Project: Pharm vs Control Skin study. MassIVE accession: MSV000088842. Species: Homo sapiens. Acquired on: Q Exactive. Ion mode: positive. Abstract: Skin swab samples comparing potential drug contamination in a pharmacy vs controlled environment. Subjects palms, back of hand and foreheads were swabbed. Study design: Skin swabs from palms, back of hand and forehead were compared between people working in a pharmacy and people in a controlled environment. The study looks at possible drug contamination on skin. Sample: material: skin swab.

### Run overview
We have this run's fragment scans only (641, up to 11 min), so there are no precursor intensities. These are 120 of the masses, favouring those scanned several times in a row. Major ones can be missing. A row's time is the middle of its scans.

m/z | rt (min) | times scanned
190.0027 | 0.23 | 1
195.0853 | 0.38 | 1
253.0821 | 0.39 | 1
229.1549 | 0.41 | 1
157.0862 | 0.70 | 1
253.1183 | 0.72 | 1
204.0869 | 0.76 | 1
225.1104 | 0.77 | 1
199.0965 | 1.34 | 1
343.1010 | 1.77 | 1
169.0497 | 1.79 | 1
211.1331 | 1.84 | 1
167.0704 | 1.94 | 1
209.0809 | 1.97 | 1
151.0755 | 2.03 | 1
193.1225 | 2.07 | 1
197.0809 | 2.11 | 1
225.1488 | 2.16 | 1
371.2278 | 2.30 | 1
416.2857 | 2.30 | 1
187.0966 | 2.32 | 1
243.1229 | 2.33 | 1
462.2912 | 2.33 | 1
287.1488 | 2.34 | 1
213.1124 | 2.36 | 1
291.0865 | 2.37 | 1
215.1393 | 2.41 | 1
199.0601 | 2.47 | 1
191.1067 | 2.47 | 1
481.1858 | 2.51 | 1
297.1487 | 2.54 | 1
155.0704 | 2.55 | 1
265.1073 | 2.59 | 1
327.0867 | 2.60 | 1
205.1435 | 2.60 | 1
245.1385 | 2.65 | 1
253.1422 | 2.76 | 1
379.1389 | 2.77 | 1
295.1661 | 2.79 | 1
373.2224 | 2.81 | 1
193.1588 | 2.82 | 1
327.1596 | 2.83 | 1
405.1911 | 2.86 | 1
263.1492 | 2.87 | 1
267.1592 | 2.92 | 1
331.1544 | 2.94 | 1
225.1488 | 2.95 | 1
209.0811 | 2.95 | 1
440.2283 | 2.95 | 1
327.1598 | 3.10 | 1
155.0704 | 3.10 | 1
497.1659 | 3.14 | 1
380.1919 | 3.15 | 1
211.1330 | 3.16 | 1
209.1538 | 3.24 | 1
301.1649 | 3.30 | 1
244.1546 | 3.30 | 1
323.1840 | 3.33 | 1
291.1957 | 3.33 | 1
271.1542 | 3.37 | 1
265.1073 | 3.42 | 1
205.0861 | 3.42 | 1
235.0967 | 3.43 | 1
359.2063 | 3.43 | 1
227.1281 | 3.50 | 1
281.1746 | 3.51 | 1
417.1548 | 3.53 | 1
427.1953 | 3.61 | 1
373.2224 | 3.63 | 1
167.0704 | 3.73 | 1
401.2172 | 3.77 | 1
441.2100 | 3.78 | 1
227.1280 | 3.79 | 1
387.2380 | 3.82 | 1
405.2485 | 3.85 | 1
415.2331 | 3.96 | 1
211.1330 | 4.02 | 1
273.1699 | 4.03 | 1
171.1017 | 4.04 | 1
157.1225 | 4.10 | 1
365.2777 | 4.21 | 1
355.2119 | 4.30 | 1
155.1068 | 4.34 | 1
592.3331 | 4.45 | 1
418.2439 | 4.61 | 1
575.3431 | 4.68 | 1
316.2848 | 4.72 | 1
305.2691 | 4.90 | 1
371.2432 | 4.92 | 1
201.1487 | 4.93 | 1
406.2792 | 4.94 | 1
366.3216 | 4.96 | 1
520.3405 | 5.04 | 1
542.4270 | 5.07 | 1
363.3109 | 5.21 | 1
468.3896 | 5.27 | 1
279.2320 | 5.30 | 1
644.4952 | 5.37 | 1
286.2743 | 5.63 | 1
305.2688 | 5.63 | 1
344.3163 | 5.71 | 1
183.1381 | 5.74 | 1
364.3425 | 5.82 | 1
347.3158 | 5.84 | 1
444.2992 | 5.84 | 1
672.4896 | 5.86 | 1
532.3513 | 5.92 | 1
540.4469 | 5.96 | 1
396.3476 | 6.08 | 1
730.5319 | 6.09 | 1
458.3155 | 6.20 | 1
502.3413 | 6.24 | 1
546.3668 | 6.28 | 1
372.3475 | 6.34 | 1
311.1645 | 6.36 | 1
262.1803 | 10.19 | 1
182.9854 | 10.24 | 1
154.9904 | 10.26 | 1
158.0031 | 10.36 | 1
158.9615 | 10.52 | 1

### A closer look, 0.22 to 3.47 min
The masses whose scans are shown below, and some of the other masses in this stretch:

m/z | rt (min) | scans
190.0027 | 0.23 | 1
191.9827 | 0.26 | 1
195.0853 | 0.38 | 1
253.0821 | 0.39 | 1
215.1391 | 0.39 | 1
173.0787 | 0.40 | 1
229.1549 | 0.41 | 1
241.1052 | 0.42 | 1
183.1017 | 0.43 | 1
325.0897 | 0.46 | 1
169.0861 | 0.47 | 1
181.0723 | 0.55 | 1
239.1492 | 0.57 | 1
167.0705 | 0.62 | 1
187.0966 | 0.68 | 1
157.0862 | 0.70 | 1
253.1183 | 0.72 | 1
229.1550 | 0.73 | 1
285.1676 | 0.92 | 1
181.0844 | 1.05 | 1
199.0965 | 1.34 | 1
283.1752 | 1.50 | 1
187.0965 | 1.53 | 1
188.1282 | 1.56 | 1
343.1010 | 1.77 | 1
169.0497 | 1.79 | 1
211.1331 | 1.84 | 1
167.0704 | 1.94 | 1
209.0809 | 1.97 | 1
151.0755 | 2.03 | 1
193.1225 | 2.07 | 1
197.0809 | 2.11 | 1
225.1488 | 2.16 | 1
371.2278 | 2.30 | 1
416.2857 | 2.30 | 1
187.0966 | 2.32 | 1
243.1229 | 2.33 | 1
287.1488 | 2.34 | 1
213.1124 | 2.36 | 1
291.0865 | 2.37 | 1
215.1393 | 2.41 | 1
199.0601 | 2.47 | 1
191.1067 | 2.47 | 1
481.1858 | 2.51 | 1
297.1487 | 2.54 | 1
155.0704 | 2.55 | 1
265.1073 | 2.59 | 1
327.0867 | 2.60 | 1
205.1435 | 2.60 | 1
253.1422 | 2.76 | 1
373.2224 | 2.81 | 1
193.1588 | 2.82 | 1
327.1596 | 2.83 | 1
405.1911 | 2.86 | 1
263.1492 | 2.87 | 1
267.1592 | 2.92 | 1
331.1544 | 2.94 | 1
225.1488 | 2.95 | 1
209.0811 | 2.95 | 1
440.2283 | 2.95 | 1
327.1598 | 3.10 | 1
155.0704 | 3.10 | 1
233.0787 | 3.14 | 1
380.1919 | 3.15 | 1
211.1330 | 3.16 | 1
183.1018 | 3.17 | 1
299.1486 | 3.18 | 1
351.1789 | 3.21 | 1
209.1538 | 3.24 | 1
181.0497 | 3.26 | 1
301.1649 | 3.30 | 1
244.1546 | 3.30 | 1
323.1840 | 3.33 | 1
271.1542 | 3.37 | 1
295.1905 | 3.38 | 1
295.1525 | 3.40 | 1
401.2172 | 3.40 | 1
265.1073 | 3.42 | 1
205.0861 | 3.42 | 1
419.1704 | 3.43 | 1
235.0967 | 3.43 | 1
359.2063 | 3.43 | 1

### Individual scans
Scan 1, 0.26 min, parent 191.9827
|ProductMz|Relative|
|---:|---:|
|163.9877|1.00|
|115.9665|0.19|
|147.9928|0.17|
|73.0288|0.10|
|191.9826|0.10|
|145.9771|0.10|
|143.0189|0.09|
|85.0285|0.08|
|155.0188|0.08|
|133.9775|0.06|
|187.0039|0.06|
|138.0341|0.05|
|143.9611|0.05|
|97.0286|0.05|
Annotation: Likely inorganic or metal-containing ion. Confidence 0.80.

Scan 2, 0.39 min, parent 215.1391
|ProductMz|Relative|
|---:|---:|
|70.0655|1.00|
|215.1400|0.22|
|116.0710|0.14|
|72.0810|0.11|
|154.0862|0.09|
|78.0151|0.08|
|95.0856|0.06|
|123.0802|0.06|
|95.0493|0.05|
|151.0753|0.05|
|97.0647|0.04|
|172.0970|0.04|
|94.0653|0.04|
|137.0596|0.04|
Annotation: Likely formula C10H18N2O3 ([M+H]+, ion C10H19N2O3+). Confidence 0.96. Class: Carboxylic acids and derivatives.
Assigned peaks: m/z 215.1400 precursor; m/z 172.0970 C8H14NO3+ loss of C2H5N; m/z 154.0862 C8H12NO2+ loss of C2H7NO; m/z 151.0753 C9H11O2+; m/z 123.0802 C8H11O+ loss of C2H8N2O2; m/z 116.0710 C5H10NO2+ loss of C5H9NO; m/z 97.0647 C6H9O+ loss of C4H10N2O2; m/z 95.0856 C7H11+ loss of C3H8N2O3; m/z 95.0493 C6H7O+ loss of C4H12N2O2; m/z 94.0653 C6H8N+ loss of C4H11NO3; m/z 72.0810 C4H10N+ loss of C6H9NO3; m/z 70.0655 C4H8N+ loss of C6H11NO3
Possible structures for C10H18N2O3 [M+H]+ (probability): 0.11 H-Pro-Val-OH, CC(C)C(NC(=O)C1CCCN1)C(=O)O; 0.89 none of these

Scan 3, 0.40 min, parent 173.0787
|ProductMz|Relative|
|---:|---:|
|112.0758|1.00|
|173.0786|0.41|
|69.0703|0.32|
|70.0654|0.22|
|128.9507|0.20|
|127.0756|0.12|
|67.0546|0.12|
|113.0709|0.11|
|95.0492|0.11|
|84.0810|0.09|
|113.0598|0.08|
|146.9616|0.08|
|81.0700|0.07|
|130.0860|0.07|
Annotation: By mass alone: 113.0709 C5H9N2O+, 70.0654 C4H8N+.

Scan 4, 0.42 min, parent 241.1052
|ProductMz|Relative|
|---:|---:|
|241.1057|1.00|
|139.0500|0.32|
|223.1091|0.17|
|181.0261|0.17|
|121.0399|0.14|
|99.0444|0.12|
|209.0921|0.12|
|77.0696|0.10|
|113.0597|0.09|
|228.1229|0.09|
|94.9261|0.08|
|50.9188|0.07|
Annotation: By mass alone: 113.0597 C6H9O2+, 99.0444 C5H7O2+.

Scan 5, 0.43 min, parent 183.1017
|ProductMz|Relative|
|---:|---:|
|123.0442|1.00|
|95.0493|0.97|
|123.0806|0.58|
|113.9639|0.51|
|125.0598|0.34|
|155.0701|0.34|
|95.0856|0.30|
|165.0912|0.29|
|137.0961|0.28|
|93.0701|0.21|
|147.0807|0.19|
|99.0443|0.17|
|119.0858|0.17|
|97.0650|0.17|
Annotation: Likely formula C10H14O3 ([M+H]+, ion C10H15O3+). A better scan would help confirm this. Confidence 0.76.
Assigned peaks: m/z 165.0912 C10H13O2+ loss of H2O; m/z 155.0701 C8H11O3+ loss of C2H4; m/z 147.0807 C10H11O+ loss of 2 H2O; m/z 137.0961 C9H13O+ loss of CH2O2; m/z 125.0598 C7H9O2+ loss of C3H6O; m/z 123.0806 C8H11O+ loss of C2H4O2; m/z 123.0442 C7H7O2+ loss of C3H8O; m/z 119.0858 C9H11+ loss of CH2O2 + H2O; m/z 99.0443 C5H7O2+ loss of C5H8O; m/z 97.0650 C6H9O+ loss of C4H6O2; m/z 95.0856 C7H11+ loss of C3H4O3; m/z 95.0493 C6H7O+ loss of C4H8O2; m/z 93.0701 C7H9+ loss of C3H6O3

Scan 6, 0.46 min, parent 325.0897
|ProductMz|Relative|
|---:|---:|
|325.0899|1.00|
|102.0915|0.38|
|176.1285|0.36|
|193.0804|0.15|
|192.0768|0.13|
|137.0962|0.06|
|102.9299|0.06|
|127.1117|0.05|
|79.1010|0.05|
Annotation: The ion is C13H18NaO8+. Another ion of the same compound would help confirm this.

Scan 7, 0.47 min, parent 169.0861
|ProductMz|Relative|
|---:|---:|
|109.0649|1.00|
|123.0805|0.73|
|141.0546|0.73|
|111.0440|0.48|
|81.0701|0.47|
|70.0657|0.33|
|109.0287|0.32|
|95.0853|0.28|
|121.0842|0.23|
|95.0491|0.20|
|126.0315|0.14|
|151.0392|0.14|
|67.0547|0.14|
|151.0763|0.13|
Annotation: Neutral losses: C2H4 to 141.0546, CH2O2 to 123.0805, C2H4O2 to 109.0649, C2H2O3 to 95.0853. By mass alone: 141.0546 C7H9O3+, 123.0805 C8H11O+, 111.0440 C6H7O2+, 109.0649 C7H9O+, 109.0287 C6H5O2+, 95.0853 C7H11+, 95.0491 C6H7O+, 81.0701 C6H9+, 67.0547 C5H7+.

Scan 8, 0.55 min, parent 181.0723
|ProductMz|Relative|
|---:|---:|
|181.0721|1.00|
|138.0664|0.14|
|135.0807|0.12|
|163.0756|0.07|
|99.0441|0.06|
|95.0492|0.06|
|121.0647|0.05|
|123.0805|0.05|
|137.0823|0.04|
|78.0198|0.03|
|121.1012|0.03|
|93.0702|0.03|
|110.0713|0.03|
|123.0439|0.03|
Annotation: Likely formula C7H8N4O2 ([M+H]+, ion C7H9N4O2+).

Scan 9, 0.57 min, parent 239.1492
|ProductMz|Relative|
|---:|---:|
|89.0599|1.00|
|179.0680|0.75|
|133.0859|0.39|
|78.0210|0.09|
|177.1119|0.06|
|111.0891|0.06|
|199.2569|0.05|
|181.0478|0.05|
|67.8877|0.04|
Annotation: [M+H]+ of C10H22O6, probably pentaethylene glycol, OCCOCCOCCOCCOCCO. Confidence 0.77.
Assigned peaks: m/z 177.1119 C8H17O4+ (*CCOCCOCCOCCO); m/z 133.0859 C6H13O3+ (*CCOCCOCCO); m/z 89.0599 C4H9O2+ (*CCOCCO)
Possible structures for C10H22O6 [M+H]+ (probability): 0.77 pentaethylene glycol, OCCOCCOCCOCCOCCO; 0.23 none of these

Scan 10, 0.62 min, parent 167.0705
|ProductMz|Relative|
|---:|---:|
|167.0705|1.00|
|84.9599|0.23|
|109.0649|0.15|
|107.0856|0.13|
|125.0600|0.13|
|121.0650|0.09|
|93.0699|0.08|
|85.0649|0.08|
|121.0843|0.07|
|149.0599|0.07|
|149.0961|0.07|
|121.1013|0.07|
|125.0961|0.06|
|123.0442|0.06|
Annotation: The ion is C9H11O3+. Possibly formed in the source. Confidence 1.00.
Assigned peaks: m/z 167.0705 precursor; m/z 149.0599 C9H9O2+ loss of H2O; m/z 125.0600 C7H9O2+ loss of C2H2O; m/z 123.0442 C7H7O2+ loss of C2H4O; m/z 121.0650 C8H9O+ loss of CH2O2; m/z 109.0649 C7H9O+ loss of C2H2O2; m/z 93.0699 C7H9+ loss of C2H2O3; m/z 85.0649 C5H9O+ loss of C4H2O2

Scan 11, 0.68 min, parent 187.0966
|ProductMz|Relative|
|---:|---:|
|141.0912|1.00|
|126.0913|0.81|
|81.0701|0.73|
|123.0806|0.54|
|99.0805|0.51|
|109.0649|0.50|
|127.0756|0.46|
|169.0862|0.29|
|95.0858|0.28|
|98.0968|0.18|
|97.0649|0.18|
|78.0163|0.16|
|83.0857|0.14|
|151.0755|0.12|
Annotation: Likely formula C9H14O4 ([M+H]+, ion C9H15O4+). A better scan would help confirm this. Confidence 0.87.
Assigned peaks: m/z 169.0862 C9H13O3+ loss of H2O; m/z 151.0755 C9H11O2+ loss of 2 H2O; m/z 141.0912 C8H13O2+ loss of CH2O2; m/z 127.0756 C7H11O2+ loss of C2H4O2; m/z 123.0806 C8H11O+ loss of CH2O2 + H2O; m/z 109.0649 C7H9O+ loss of C2H6O3; m/z 99.0805 C6H11O+ loss of C3H4O3; m/z 97.0649 C6H9O+ loss of C3H6O3; m/z 95.0858 C7H11+ loss of C2H4O4; m/z 83.0857 C6H11+ loss of C3H4O4; m/z 81.0701 C6H9+ loss of C3H6O4

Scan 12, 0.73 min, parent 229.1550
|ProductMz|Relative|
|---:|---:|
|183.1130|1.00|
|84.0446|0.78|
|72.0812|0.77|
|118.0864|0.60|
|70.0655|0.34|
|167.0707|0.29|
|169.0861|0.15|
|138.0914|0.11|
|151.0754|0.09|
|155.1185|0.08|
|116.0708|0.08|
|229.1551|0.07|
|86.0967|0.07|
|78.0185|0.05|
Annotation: Likely formula C11H20N2O3 ([M+H]+, ion C11H21N2O3+). Confidence 0.87. Class: Carboxylic acids and derivatives.
Assigned peaks: m/z 229.1551 precursor; m/z 183.1130 C9H15N2O2+ loss of C2H6O; m/z 169.0861 C9H13O3+ loss of C2H8N2; m/z 155.1185 C8H15N2O+ loss of C3H6O2; m/z 151.0754 C9H11O2+; m/z 138.0914 C8H12NO+ loss of C3H9NO2; m/z 118.0864 C5H12NO2+ loss of C6H9NO; m/z 116.0708 C5H10NO2+ loss of C6H11NO; m/z 86.0967 C5H12N+ loss of C6H9NO3; m/z 84.0446 C4H6NO+ loss of C7H15NO2; m/z 78.0185 CH4NO3+ loss of C10H17N; m/z 72.0812 C4H10N+ loss of C7H11NO3; m/z 70.0655 C4H8N+ loss of C7H13NO3

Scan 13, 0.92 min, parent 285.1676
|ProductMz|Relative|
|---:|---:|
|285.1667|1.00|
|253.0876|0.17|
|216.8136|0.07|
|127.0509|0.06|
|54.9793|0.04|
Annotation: Tentative composition C13H26NaO5+. A better scan would help confirm this.

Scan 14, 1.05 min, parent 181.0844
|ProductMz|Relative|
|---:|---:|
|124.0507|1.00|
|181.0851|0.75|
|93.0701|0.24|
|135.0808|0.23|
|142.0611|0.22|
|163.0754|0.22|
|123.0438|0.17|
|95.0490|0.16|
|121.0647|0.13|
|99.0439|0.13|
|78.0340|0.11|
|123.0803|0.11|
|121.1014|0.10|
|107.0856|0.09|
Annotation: Tentative composition C10H13O3+. Confidence 0.85.
Assigned peaks: m/z 181.0851 precursor; m/z 163.0754 C10H11O2+ loss of H2O; m/z 135.0808 C9H11O+ loss of CH2O2; m/z 123.0803 C8H11O+ loss of C2H2O2; m/z 123.0438 C7H7O2+ loss of C3H6O; m/z 121.0647 C8H9O+ loss of C2H4O2; m/z 107.0856 C8H11+ loss of C2H2O3; m/z 99.0439 C5H7O2+ loss of C5H6O; m/z 95.0490 C6H7O+ loss of C4H6O2; m/z 93.0701 C7H9+ loss of C3H4O3

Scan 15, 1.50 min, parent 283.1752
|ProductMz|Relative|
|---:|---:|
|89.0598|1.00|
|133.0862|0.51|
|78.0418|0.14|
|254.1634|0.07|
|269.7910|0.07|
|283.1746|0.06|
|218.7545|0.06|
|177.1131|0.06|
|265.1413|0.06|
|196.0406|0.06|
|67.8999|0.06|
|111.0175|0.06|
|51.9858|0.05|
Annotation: Likely Hexaethylene glycol, OCCOCCOCCOCCOCCOCCO or a close isomer (C12H26O7, [M+H]+). Confidence 0.73. Class: Organooxygen compounds.
Assigned peaks: m/z 283.1746 precursor; m/z 177.1131 C8H17O4+ loss of C4H10O3; m/z 133.0862 C6H13O3+ loss of C6H14O4; m/z 89.0598 C4H9O2+ loss of C8H18O5
Possible structures for C12H26O7 [M+H]+ (probability): 0.39 Hexaethylene glycol, OCCOCCOCCOCCOCCOCCO; 0.61 none of these

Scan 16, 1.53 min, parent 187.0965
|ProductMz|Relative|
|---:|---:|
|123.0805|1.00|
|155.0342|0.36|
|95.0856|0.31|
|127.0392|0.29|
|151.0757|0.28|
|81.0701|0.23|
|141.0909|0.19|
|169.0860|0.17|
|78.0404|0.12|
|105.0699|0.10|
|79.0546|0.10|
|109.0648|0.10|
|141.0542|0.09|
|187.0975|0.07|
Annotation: Likely formula C9H14O4 ([M+H]+, ion C9H15O4+). Confidence 0.87.
Assigned peaks: m/z 187.0975 precursor; m/z 169.0860 C9H13O3+ loss of H2O; m/z 151.0757 C9H11O2+ loss of 2 H2O; m/z 141.0909 C8H13O2+ loss of CH2O2; m/z 141.0542 C7H9O3+ loss of C2H6O; m/z 127.0392 C6H7O3+ loss of C3H8O; m/z 123.0805 C8H11O+ loss of CH2O2 + H2O; m/z 109.0648 C7H9O+ loss of C2H6O3; m/z 105.0699 C8H9+; m/z 95.0856 C7H11+ loss of C2H4O4; m/z 81.0701 C6H9+ loss of C3H6O4; m/z 79.0546 C6H7+ loss of C3H8O4

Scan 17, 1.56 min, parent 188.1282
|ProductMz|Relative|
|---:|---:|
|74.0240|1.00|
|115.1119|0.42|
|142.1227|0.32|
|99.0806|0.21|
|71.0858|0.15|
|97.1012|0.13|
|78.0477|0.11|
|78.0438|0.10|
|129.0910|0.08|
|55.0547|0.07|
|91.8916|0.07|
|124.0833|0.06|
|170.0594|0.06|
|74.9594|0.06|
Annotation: Tentatively 2-amino-4-oxononanoic acid, CCCCCC(=O)CC(N)C(=O)O (C9H17NO3, [M+H]+). Confidence 0.68. Class: Carboxylic acids and derivatives.
Assigned peaks: m/z 142.1227 C8H16NO+ loss of CH2O2; m/z 129.0910 C7H13O2+ loss of C2H5NO; m/z 115.1119 C7H15O+ loss of C2H3NO2; m/z 99.0806 C6H11O+ loss of C3H7NO2; m/z 97.1012 C7H13+ loss of C2H5NO3; m/z 74.0240 C2H4NO2+ loss of C7H14O; m/z 71.0858 C5H11+ loss of C4H7NO3; m/z 55.0547 C4H7+ loss of C5H11NO3
Possible structures for C9H17NO3 [M+H]+ (probability): 0.68 2-amino-4-oxononanoic acid, CCCCCC(=O)CC(N)C(=O)O; 0.32 none of these

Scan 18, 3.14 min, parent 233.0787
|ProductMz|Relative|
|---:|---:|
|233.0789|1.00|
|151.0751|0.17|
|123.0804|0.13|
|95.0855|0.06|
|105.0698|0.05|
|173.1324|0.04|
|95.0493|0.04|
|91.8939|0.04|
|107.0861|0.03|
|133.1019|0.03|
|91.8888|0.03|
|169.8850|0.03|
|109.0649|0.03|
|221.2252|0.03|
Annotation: Likely formula C11H14O4 ([M+Na]+, ion C11H14NaO4+). Confidence 0.76.
Assigned peaks: m/z 233.0789 precursor; m/z 151.0751 C9H11O2+ loss of C2H3NaO2; m/z 123.0804 C8H11O+ loss of C3H3NaO3; m/z 109.0649 C7H9O+ loss of C4H5NaO3; m/z 107.0861 C8H11+ loss of C3H3NaO4; m/z 105.0698 C8H9+ loss of C3H5NaO4; m/z 95.0855 C7H11+ loss of C4H3NaO4; m/z 95.0493 C6H7O+ loss of C5H7NaO3
Possible structures for C11H14O4 [M+Na]+ (probability): 0.36 COc1ccc(CCC(=O)O)cc1OC; 0.04 COc1ccc(OC)c(CCC(=O)O)c1; 0.04 CC(=O)OC1C2CC3OC(=O)C(C2C)C31; 0.56 none of these

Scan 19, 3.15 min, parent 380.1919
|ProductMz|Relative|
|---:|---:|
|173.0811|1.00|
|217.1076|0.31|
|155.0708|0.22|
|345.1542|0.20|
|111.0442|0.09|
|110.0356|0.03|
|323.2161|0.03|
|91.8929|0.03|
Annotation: [M+NH4]+ of C16H26O9, probably O=C(O)CCCCC(=O)OCCOCCOC(=O)CCCCC(=O)O. Confidence 0.78. Class: Carboxylic acids and derivatives.
Assigned peaks: m/z 345.1542 C16H25O8+ loss of H2O + NH3; m/z 217.1076 C10H17O5+ (*CCOCCOC(=O)CCCCC(=O)O); m/z 173.0811 C8H13O4+ (*CCOC(=O)CCCCC(=O)O); m/z 155.0708 C8H11O3+; m/z 111.0442 C6H7O2+
Possible structures for C16H26O9 [M+NH4]+ (probability): 0.78 O=C(O)CCCCC(=O)OCCOCCOC(=O)CCCCC(=O)O; 0.22 none of these

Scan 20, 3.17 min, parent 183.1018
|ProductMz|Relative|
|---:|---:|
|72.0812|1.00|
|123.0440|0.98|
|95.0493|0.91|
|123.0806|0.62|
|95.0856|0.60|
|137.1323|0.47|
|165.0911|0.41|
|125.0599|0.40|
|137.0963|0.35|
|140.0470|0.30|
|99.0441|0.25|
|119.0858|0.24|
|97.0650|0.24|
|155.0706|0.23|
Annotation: The ion is C10H15O3+. Confidence 0.99.
Assigned peaks: m/z 165.0911 C10H13O2+ loss of H2O; m/z 155.0706 C8H11O3+ loss of C2H4; m/z 140.0470 C7H8O3+•; m/z 137.0963 C9H13O+ loss of CH2O2; m/z 125.0599 C7H9O2+ loss of C3H6O; m/z 123.0806 C8H11O+ loss of C2H4O2; m/z 123.0440 C7H7O2+ loss of C3H8O; m/z 119.0858 C9H11+ loss of CH2O2 + H2O; m/z 99.0441 C5H7O2+ loss of C5H8O; m/z 97.0650 C6H9O+ loss of C4H6O2; m/z 95.0856 C7H11+ loss of C3H4O3; m/z 95.0493 C6H7O+ loss of C4H8O2

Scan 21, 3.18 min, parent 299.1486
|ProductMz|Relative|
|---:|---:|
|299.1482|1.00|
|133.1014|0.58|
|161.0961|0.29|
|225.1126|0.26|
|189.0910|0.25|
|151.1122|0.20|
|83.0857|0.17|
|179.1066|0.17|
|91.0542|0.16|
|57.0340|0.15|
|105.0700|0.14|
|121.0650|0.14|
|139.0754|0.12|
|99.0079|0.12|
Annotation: Likely formula C15H22O6 ([M+H]+, ion C15H23O6+). Confidence 0.77.
Assigned peaks: m/z 299.1482 precursor; m/z 225.1126 C12H17O4+ loss of C3H6O2; m/z 189.0910 C12H13O2+; m/z 179.1066 C11H15O2+ loss of C4H8O4; m/z 161.0961 C11H13O+ loss of C4H10O5; m/z 151.1122 C10H15O+ loss of C5H8O5; m/z 139.0754 C8H11O2+ loss of C7H12O4; m/z 133.1014 C10H13+ loss of C5H10O6; m/z 121.0650 C8H9O+ loss of C7H14O5; m/z 105.0700 C8H9+ loss of C7H14O6; m/z 99.0079 C4H3O3+; m/z 91.0542 C7H7+; m/z 83.0857 C6H11+; m/z 57.0340 C3H5O+

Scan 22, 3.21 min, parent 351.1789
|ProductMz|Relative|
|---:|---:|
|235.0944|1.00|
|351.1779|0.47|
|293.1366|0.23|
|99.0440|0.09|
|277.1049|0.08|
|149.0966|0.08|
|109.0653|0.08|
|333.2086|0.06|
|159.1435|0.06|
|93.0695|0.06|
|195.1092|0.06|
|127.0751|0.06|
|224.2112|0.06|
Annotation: Likely formula C17H28O6 ([M+Na]+, ion C17H28NaO6+). A better scan would help confirm this. Confidence 0.82.
Assigned peaks: m/z 351.1779 precursor; m/z 293.1366 C14H22NaO5+ loss of C3H6O; m/z 277.1049 C13H18NaO5+ loss of C4H10O; m/z 235.0944 C11H16NaO4+ loss of C6H12O2; m/z 149.0966 C10H13O+; m/z 127.0751 C7H11O2+; m/z 109.0653 C7H9O+; m/z 99.0440 C5H7O2+; m/z 93.0695 C7H9+

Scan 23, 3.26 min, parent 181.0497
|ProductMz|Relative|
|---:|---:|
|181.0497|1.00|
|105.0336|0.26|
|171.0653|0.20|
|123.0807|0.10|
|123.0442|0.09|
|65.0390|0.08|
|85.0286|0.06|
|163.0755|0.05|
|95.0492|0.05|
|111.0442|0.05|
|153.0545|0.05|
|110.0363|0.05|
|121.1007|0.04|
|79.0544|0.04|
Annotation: Tentatively Syringic acid, COc1cc(C(=O)O)cc(OC)c1O (C9H10O5, [M+H-H2O]+). Confidence 0.53.
Assigned peaks: m/z 181.0497 precursor; m/z 153.0545 C8H9O3+ loss of CO; m/z 123.0442 C7H7O2+ loss of C2H2O2; m/z 111.0442 C6H7O2+ loss of C3H2O2; m/z 110.0363 C6H6O2+•; m/z 105.0336 C7H5O+ loss of C2H4O3; m/z 95.0492 C6H7O+ loss of C3H2O3; m/z 85.0286 C4H5O2+ loss of C5H4O2; m/z 79.0544 C6H7+ loss of C3H2O4; m/z 65.0390 C5H5+ loss of C4H4O4
Possible structures for C9H10O5 [M+H-H2O]+ (probability): 0.53 Syringic acid, COc1cc(C(=O)O)cc(OC)c1O; 0.03 3-Hydroxy-4,5-dimethoxybenzoic acid, COc1cc(C(=O)O)cc(O)c1OC; 0.44 none of these

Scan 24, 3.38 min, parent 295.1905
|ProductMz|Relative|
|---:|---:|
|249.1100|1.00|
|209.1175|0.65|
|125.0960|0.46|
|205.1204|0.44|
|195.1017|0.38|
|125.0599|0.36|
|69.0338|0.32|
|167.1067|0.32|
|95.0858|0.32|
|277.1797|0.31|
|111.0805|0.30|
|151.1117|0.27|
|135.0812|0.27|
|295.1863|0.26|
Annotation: The ion is C17H27O4+. Confidence 0.98.
Assigned peaks: m/z 277.1797 C17H25O3+ loss of H2O; m/z 209.1175 C12H17O3+ loss of C5H10O; m/z 195.1017 C11H15O3+ loss of C6H12O; m/z 167.1067 C10H15O2+ loss of C7H12O2; m/z 151.1117 C10H15O+ loss of C7H12O3; m/z 135.0812 C9H11O+ loss of C8H16O3; m/z 125.0960 C8H13O+ loss of C9H14O3; m/z 125.0599 C7H9O2+ loss of C10H18O2; m/z 111.0805 C7H11O+ loss of C10H16O3; m/z 95.0858 C7H11+; m/z 69.0338 C4H5O+

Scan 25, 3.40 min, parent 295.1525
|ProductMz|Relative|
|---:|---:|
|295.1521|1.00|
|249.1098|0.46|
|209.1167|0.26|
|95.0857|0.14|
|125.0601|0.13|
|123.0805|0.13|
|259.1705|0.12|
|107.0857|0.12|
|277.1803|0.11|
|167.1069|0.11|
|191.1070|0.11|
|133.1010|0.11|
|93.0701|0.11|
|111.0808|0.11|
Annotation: Tentative composition C14H24NaO5+. Another ion of the same compound would help confirm this. Confidence 0.86.
Assigned peaks: m/z 295.1521 precursor; m/z 249.1098 C12H18NaO4+ loss of C2H6O; m/z 209.1167 C12H17O3+; m/z 191.1070 C12H15O2+; m/z 167.1069 C10H15O2+ loss of C4H9NaO3; m/z 133.1010 C10H13+; m/z 125.0601 C7H9O2+ loss of C7H15NaO3; m/z 123.0805 C8H11O+ loss of C6H13NaO4; m/z 111.0808 C7H11O+ loss of C7H13NaO4; m/z 107.0857 C8H11+ loss of C6H13NaO5; m/z 95.0857 C7H11+; m/z 93.0701 C7H9+

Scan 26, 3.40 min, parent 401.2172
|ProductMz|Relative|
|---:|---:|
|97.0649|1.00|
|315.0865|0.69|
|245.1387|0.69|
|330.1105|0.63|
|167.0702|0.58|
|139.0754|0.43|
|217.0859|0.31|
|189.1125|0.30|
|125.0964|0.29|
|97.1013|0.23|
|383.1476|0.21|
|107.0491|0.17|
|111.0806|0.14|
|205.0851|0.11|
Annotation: Tentative composition C20H33O8+. This spectrum alone may not be enough to confirm it. Confidence 0.67.
Assigned peaks: m/z 245.1387 C12H21O5+ loss of C8H12O3; m/z 217.0859 C13H13O3+; m/z 189.1125 C9H17O4+; m/z 167.0702 C9H11O3+; m/z 139.0754 C8H11O2+; m/z 125.0964 C8H13O+; m/z 111.0806 C7H11O+; m/z 107.0491 C7H7O+; m/z 97.1013 C7H13+; m/z 97.0649 C6H9O+

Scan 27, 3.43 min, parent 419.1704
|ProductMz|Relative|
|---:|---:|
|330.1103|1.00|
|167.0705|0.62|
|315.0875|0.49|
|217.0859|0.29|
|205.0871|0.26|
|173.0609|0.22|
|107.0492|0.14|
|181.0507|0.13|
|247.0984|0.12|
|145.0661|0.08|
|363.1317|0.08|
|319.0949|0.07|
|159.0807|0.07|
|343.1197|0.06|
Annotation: Tentatively syringaresinol, COc1cc(C2OCC3C(c4cc(OC)c(O)c(OC)c4)OCC23)cc(OC)c1O (C22H26O8, [M+H]+). Confidence 0.55.
Assigned peaks: m/z 330.1103 C18H18O6+•; m/z 315.0875 C17H15O6+ loss of C5H12O2; m/z 217.0859 C13H13O3+; m/z 205.0871 C12H13O3+; m/z 181.0507 C9H9O4+; m/z 173.0609 C11H9O2+; m/z 167.0705 C9H11O3+; m/z 159.0807 C11H11O+; m/z 107.0492 C7H7O+
Possible structures for C22H26O8 [M+H]+ (probability): 0.55 syringaresinol, COc1cc(C2OCC3C(c4cc(OC)c(O)c(OC)c4)OCC23)cc(OC)c1O; 0.45 none of these

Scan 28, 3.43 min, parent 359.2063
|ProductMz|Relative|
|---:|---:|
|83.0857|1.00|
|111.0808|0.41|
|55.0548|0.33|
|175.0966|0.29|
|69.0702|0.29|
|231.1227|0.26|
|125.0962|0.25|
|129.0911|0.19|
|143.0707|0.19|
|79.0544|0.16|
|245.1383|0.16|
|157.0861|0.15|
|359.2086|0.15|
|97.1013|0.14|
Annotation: Tentative composition C18H31O7+. Confidence 0.57.
Assigned peaks: m/z 359.2086 precursor; m/z 245.1383 C12H21O5+ loss of C6H10O2; m/z 231.1227 C11H19O5+ loss of C7H12O2; m/z 175.0966 C8H15O4+ loss of C10H16O3; m/z 157.0861 C8H13O3+; m/z 143.0707 C7H11O3+; m/z 129.0911 C7H13O2+; m/z 125.0962 C8H13O+; m/z 111.0808 C7H11O+; m/z 97.1013 C7H13+; m/z 83.0857 C6H11+; m/z 79.0544 C6H7+; m/z 69.0702 C5H9+; m/z 55.0548 C4H7+
Possible structures for C18H30O7 [M+H]+ (probability): 0.16 9-[(8-carboxyoctanoyl)oxy]-9-oxononanoic acid, O=C(O)CCCCCCCC(=O)OC(=O)CCCCCCCC(=O)O; 0.84 none of these

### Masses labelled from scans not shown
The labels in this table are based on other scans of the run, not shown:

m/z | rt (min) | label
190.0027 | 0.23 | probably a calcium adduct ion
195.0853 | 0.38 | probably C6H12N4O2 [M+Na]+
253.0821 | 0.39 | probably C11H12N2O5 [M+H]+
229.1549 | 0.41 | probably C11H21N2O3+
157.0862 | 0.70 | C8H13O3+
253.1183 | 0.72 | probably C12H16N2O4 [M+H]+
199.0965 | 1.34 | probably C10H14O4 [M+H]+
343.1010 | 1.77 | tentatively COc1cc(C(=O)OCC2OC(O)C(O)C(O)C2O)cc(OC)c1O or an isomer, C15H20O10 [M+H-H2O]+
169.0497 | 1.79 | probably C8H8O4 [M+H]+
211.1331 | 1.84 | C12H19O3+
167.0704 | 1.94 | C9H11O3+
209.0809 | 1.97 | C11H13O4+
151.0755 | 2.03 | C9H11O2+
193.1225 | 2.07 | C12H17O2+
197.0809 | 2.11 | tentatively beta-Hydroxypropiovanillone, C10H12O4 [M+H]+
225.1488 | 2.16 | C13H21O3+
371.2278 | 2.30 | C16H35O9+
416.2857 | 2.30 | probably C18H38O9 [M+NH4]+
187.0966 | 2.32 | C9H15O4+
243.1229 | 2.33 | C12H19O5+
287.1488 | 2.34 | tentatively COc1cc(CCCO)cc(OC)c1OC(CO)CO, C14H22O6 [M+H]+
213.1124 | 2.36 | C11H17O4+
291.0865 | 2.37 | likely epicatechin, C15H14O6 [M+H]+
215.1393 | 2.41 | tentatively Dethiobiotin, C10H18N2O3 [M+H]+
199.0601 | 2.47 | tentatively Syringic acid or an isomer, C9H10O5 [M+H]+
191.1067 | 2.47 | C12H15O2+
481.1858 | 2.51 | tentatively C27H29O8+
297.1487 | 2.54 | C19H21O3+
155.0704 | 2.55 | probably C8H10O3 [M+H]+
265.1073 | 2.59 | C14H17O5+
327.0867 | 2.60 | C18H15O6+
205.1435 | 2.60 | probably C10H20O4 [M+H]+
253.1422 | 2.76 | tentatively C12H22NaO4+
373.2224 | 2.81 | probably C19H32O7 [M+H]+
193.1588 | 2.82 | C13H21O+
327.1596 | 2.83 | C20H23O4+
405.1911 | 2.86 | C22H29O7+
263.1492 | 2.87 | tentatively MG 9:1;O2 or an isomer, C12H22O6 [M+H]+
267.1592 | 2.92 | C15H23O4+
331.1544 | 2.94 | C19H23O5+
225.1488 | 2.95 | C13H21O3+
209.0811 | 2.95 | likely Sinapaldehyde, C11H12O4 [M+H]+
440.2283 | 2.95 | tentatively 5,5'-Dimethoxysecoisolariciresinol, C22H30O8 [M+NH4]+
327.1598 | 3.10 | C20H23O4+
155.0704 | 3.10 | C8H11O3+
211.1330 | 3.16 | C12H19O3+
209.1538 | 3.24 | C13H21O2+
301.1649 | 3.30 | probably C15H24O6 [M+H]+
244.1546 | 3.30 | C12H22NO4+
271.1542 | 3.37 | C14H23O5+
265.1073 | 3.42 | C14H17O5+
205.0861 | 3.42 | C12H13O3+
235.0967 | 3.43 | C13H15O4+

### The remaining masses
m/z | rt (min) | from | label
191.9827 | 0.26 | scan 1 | probably an inorganic or metal-containing ion
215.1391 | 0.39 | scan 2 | probably C10H18N2O3 [M+H]+
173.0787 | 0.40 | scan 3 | unlabelled
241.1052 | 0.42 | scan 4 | unlabelled
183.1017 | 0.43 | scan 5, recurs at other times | probably C10H14O3 [M+H]+ (perhaps background, or a peak's tail)
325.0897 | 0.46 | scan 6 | probably C13H18NaO8+
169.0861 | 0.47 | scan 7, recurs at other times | unlabelled (perhaps background, or a peak's tail)
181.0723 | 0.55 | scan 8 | probably C7H8N4O2 [M+H]+
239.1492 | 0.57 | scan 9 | likely pentaethylene glycol, C10H22O6 [M+H]+, usually a lab contaminant
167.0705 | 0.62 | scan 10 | C9H11O3+
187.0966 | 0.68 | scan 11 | probably C9H14O4 [M+H]+
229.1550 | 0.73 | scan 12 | probably C11H20N2O3 [M+H]+
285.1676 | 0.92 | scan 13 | tentatively C13H26NaO5+
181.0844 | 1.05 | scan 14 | tentatively C10H13O3+
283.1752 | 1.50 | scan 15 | likely Hexaethylene glycol or an isomer, C12H26O7 [M+H]+, usually a lab contaminant
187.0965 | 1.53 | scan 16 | probably C9H14O4 [M+H]+
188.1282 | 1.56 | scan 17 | tentatively 2-amino-4-oxononanoic acid, C9H17NO3 [M+H]+
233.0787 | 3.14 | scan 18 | probably C11H14O4 [M+Na]+
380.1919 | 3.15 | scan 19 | likely O=C(O)CCCCC(=O)OCCOCCOC(=O)CCCCC(=O)O, C16H26O9 [M+NH4]+, usually a lab contaminant
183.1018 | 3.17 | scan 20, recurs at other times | C10H15O3+ (perhaps background, or a peak's tail)
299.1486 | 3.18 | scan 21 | probably C15H22O6 [M+H]+
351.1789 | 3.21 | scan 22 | probably C17H28O6 [M+Na]+
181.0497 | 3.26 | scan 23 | tentatively Syringic acid, C9H10O5 [M+H-H2O]+
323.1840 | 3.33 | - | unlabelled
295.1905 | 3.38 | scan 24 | C17H27O4+
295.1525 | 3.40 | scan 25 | tentatively C14H24NaO5+
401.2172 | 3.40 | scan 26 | tentatively C20H33O8+
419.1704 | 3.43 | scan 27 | tentatively syringaresinol, C22H26O8 [M+H]+
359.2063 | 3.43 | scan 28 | tentatively C18H31O7+